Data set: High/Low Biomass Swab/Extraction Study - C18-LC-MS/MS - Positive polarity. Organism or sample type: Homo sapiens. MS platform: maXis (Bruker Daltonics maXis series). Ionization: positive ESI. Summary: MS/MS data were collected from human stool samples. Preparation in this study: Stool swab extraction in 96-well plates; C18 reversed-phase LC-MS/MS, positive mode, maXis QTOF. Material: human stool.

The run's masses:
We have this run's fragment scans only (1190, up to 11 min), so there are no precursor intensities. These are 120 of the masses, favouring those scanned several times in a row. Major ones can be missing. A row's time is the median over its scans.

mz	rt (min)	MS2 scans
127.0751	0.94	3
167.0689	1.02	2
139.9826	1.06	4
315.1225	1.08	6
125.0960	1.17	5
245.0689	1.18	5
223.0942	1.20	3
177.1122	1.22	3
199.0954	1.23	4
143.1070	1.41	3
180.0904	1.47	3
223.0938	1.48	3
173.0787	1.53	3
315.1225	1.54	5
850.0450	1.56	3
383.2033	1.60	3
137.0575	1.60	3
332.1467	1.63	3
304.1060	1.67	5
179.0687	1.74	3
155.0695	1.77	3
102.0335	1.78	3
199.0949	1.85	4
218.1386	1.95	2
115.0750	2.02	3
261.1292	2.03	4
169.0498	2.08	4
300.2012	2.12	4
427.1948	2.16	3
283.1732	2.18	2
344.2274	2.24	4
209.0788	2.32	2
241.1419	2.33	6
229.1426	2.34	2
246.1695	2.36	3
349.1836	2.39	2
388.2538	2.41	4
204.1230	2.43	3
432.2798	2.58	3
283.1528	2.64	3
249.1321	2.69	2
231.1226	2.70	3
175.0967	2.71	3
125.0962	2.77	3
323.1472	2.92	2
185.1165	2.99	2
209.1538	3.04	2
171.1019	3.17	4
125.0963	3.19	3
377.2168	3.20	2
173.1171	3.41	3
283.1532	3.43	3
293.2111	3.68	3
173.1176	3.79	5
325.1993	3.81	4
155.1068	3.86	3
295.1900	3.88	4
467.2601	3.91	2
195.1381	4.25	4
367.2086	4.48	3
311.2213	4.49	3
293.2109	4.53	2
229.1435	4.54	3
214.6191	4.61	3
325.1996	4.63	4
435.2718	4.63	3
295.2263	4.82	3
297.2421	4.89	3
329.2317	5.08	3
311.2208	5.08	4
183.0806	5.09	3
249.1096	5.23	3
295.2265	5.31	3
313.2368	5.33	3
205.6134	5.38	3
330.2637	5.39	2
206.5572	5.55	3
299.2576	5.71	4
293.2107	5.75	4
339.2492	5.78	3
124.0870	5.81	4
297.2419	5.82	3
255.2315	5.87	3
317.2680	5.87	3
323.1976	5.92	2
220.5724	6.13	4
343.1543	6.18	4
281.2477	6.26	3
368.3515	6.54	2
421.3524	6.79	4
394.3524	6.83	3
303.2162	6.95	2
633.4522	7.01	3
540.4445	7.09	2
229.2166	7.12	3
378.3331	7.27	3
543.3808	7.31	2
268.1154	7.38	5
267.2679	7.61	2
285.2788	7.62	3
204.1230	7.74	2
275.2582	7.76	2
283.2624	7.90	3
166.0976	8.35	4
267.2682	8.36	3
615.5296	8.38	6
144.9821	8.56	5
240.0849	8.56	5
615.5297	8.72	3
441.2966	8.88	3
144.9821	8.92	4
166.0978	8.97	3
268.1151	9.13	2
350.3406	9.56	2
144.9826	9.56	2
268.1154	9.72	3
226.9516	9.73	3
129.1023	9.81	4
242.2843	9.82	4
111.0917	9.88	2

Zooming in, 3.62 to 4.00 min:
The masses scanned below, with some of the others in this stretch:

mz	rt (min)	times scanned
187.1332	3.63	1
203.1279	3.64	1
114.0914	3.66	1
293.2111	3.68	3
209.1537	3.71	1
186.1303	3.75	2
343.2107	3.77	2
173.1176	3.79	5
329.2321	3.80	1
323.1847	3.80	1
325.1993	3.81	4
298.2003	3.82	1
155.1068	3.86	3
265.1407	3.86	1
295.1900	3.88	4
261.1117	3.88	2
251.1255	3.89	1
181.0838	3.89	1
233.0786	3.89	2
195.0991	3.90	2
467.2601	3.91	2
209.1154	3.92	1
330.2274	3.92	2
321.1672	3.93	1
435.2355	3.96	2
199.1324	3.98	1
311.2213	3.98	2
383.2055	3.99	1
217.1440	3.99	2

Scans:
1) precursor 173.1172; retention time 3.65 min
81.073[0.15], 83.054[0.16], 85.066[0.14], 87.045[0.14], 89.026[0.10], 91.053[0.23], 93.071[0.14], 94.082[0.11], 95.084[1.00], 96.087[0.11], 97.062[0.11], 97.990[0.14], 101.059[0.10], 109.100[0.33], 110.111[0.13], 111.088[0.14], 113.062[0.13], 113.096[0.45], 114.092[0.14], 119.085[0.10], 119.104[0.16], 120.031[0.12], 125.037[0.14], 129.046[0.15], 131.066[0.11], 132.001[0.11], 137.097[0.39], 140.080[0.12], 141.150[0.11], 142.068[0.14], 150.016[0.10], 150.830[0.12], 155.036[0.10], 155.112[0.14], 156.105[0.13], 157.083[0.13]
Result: Ion formula C9H17O3+; adduct and structure open.

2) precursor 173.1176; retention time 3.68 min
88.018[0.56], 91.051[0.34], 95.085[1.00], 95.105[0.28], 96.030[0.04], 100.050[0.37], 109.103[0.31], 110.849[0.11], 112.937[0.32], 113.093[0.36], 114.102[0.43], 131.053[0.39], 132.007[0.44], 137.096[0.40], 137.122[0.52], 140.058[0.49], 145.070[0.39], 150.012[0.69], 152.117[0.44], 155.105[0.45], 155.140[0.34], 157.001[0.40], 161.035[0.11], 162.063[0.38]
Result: Ion formula probably C9H17O3+. Much of the strong signal is not assigned to this ion.

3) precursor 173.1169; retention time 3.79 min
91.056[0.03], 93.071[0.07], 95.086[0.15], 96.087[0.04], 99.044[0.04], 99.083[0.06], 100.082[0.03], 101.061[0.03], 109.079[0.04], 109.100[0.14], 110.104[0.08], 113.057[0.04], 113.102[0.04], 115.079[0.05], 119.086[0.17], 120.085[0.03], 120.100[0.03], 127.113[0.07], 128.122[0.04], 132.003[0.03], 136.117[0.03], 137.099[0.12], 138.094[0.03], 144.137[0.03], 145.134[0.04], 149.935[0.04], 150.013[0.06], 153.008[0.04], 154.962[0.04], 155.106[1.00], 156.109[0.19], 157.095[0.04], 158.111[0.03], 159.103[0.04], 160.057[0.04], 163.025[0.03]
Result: Ion C9H17O3+, likely [M+H]+ of C9H16O3; structure open. Confidence 0.93.
Peak assignments: 93.071 C7H9+ | 95.086 C7H11+ (loss of C2H6O3) | 99.044 C5H7O2+ (loss of C4H10O) | 109.100 C8H13+ (loss of CH2O2 + H2O) | 119.086 C9H11+ (loss of 3 H2O) | 127.113 C8H15O+ (loss of CH2O2) | 155.106 C9H15O2+ (loss of H2O) | 159.103 C8H15O3+ (loss of CH2)
Ranked candidates for C9H16O3 [M+H]+: 4-oxononanoic acid, CCCCCC(=O)CCC(=O)O: 0.19 | 6-(2-hydroxybutyl)oxan-2-one, CCC(O)CC1CCCC(=O)O1: 0.06 | none of these: 0.75

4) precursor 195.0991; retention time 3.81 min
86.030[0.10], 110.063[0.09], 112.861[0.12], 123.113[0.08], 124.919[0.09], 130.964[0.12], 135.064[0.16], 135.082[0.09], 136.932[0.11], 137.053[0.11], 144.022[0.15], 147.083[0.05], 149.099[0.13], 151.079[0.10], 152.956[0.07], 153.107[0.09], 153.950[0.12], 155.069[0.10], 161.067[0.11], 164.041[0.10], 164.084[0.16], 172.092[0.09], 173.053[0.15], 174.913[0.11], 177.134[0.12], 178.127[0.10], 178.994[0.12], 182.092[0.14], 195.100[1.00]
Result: Ion formula C9H16NaO3+; adduct and structure open. This ion alone may not settle the call. Much of the strong signal is not assigned to this ion.

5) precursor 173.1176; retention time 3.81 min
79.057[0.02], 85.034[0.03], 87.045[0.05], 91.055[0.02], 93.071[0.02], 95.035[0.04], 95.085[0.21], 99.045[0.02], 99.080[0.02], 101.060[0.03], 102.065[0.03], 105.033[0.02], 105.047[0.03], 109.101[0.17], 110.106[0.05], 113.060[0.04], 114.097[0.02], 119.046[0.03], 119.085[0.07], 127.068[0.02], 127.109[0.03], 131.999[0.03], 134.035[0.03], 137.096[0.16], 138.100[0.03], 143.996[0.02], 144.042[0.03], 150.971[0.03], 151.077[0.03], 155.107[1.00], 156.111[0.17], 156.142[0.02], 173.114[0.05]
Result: Ion C9H17O3+, likely [M+H]+ of C9H16O3; structure open. Confidence 0.94.
Peak assignments: 87.045 C4H7O2+ (loss of C5H10O) | 95.085 C7H11+ (loss of C2H6O3) | 109.101 C8H13+ (loss of CH2O2 + H2O) | 119.085 C9H11+ (loss of 3 H2O) | 137.096 C9H13O+ (loss of 2 H2O) | 155.107 C9H15O2+ (loss of H2O)
Ranked candidates for C9H16O3 [M+H]+: 4-oxononanoic acid, CCCCCC(=O)CCC(=O)O: 0.20 | 6-(2-hydroxybutyl)oxan-2-one, CCC(O)CC1CCCC(=O)O1: 0.06 | none of these: 0.74

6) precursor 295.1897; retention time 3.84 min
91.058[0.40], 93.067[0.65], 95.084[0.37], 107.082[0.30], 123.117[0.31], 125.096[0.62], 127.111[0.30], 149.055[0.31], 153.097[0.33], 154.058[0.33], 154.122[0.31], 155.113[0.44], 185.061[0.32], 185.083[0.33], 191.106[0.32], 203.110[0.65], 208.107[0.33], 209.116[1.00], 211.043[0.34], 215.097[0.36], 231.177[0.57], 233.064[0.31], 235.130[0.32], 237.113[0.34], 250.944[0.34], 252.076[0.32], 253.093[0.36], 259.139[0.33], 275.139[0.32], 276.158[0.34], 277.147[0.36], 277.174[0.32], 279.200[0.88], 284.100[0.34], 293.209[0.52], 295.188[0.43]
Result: Ion formula probably C17H27O4+. This scan alone may not settle the call. Much of the strong signal is not assigned to this ion.

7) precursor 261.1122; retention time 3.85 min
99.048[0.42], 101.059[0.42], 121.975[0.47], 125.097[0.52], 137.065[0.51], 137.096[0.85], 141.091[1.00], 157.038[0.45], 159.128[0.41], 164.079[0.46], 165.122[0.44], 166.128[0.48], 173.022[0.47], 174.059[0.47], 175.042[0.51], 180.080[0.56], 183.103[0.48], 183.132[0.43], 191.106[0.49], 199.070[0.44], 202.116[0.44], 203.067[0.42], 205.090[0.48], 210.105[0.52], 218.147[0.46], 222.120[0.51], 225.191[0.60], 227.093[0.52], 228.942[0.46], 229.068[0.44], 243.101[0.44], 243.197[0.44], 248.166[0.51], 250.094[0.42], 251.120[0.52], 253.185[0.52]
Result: Ion formula probably C15H17O4+. Much of the strong signal is not assigned to this ion.

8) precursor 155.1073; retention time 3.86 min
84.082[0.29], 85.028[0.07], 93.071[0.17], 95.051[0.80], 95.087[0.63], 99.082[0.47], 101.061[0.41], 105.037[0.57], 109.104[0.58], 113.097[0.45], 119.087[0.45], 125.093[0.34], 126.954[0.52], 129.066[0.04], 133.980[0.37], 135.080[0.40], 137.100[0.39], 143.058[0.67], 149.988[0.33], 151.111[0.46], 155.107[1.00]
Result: Mass differences fit 2 H2O to 119.087, C2H2O to 113.097, C2H4O2 to 95.087. Low-mass fragments fit 101.061 C5H9O2+, 99.082 C6H11O+, 95.087 C7H11+, 95.051 C6H7O+, 93.071 C7H9+. No formula scored well. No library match.

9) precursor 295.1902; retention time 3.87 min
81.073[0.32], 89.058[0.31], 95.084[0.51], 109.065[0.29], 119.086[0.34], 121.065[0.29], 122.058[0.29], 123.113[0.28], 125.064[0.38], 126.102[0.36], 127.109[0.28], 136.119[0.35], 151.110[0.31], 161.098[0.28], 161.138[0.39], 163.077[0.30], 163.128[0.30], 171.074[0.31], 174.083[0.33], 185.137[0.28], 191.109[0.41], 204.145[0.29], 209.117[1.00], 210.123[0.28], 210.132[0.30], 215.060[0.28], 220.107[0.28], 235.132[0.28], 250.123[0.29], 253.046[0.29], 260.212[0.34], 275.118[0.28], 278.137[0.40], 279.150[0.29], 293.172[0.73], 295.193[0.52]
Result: Ion formula probably C17H27O4+. This scan alone may not settle the call. Much of the strong signal is not assigned to this ion.

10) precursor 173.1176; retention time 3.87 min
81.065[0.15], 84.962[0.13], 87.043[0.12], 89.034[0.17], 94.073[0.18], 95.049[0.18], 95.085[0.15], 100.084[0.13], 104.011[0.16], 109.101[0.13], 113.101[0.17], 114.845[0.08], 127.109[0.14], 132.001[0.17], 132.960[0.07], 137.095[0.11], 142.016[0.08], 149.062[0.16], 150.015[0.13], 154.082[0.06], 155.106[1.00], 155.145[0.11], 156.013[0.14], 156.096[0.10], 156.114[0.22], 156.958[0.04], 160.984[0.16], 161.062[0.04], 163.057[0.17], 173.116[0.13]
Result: Ion C9H17O3+, likely [M+H]+ of C9H16O3; structure open.

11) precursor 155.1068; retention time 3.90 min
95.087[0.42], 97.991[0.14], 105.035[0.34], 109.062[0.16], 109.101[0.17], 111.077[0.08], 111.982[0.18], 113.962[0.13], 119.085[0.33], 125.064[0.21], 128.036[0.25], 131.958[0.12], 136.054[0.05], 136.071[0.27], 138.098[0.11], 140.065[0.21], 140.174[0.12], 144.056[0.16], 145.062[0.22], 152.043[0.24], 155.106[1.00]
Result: Ion C9H15O2+, likely [M+H]+ of C9H14O2; structure open. Much of the strong signal is not assigned to this ion.

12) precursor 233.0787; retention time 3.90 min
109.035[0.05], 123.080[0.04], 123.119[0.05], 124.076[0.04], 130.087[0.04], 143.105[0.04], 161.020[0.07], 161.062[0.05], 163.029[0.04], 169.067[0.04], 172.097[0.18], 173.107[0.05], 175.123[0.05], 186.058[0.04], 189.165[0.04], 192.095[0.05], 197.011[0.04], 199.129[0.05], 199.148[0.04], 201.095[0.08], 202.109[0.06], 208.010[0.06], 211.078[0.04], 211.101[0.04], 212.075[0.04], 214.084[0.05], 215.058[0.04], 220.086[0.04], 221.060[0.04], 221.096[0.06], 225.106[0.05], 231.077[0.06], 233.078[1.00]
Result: Ion formula probably C11H14NaO4+. This ion alone may not settle the call.

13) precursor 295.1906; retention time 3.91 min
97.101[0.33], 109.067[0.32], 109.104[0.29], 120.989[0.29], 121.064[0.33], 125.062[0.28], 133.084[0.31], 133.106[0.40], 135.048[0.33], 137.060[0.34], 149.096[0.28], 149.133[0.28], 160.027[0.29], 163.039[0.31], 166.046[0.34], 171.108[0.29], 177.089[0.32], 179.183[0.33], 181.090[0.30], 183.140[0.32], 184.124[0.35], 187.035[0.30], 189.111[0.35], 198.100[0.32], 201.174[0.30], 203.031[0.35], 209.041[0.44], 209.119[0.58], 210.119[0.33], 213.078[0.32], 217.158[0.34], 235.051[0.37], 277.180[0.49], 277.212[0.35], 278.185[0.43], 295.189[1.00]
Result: Ion formula probably C17H27O4+. Much of the strong signal is not assigned to this ion.

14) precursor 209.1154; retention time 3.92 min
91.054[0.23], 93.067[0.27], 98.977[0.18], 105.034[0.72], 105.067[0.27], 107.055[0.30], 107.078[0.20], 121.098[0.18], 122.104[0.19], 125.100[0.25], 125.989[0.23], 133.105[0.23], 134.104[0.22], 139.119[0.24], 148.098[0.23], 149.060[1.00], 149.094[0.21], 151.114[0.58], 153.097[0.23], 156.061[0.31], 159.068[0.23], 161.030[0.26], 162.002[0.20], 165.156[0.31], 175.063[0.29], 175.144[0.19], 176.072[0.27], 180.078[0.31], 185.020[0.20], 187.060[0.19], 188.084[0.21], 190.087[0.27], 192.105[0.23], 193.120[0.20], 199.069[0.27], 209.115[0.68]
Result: Mass differences fit C2H4O2 to 149.094. Low-mass fragments fit 91.054 C7H7+. No formula scored well. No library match.

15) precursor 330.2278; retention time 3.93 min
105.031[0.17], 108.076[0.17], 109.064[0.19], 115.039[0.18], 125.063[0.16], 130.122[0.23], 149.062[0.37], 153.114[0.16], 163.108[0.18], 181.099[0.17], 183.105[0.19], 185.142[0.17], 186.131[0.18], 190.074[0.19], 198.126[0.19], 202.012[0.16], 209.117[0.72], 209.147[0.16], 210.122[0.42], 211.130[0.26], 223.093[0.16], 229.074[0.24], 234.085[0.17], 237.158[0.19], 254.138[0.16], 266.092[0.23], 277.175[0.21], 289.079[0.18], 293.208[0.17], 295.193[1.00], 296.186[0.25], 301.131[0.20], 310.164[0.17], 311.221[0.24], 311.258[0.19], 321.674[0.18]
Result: Ion formula probably C17H32NO5+. Much of the strong signal is not assigned to this ion.

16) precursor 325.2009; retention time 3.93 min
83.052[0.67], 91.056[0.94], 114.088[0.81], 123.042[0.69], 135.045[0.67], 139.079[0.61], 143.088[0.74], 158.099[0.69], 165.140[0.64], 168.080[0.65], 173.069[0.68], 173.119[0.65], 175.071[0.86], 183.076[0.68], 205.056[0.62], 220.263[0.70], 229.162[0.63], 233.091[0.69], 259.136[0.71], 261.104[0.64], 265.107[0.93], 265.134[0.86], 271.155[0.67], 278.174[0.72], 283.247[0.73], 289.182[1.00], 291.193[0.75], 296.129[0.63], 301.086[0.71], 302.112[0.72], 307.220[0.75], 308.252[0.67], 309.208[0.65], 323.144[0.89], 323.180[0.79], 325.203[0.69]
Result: Ion formula probably C18H29O5+. This scan alone may not settle the call. Much of the strong signal is not assigned to this ion.

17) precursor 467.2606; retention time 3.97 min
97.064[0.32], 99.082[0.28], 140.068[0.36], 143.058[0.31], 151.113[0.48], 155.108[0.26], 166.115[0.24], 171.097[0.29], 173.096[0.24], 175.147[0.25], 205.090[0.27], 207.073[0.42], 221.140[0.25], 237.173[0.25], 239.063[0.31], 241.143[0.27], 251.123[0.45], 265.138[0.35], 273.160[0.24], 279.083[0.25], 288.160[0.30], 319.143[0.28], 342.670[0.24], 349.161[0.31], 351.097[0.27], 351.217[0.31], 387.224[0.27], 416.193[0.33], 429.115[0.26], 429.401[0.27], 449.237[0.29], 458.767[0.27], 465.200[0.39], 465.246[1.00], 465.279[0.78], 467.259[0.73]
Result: Low-mass fragments fit 155.108 C9H15O2+, 151.113 C10H15O+, 99.082 C6H11O+. No formula scored well. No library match.

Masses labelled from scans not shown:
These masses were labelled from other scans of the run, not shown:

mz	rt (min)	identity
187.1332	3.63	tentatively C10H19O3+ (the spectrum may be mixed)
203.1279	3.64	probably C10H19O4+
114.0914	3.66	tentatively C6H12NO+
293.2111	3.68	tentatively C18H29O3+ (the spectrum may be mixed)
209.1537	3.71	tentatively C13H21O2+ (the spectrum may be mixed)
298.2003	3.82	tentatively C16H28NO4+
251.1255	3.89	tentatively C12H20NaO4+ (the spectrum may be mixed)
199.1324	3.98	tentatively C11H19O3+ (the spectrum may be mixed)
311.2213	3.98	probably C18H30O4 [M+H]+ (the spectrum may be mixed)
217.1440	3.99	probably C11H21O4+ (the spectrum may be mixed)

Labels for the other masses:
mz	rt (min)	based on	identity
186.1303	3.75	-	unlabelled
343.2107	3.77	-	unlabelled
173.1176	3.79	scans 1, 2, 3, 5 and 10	probably C9H16O3 [M+H]+
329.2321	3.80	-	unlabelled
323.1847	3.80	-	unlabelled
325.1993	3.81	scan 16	tentatively C18H29O5+ (the spectrum may be mixed)
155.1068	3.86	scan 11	probably C9H14O2 [M+H]+ (the spectrum may be mixed)
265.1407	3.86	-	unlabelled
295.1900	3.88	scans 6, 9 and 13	tentatively C17H27O4+ (the spectrum may be mixed)
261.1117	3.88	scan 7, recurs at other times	tentatively C15H17O4+ (the spectrum may be mixed) (perhaps background, or a peak's tail)
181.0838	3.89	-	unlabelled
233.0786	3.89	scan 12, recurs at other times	tentatively C11H14NaO4+ (perhaps background, or a peak's tail)
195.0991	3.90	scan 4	probably C9H16NaO3+ (the spectrum may be mixed)
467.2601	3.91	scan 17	unlabelled
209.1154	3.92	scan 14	unlabelled
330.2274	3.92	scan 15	tentatively C17H32NO5+ (the spectrum may be mixed)
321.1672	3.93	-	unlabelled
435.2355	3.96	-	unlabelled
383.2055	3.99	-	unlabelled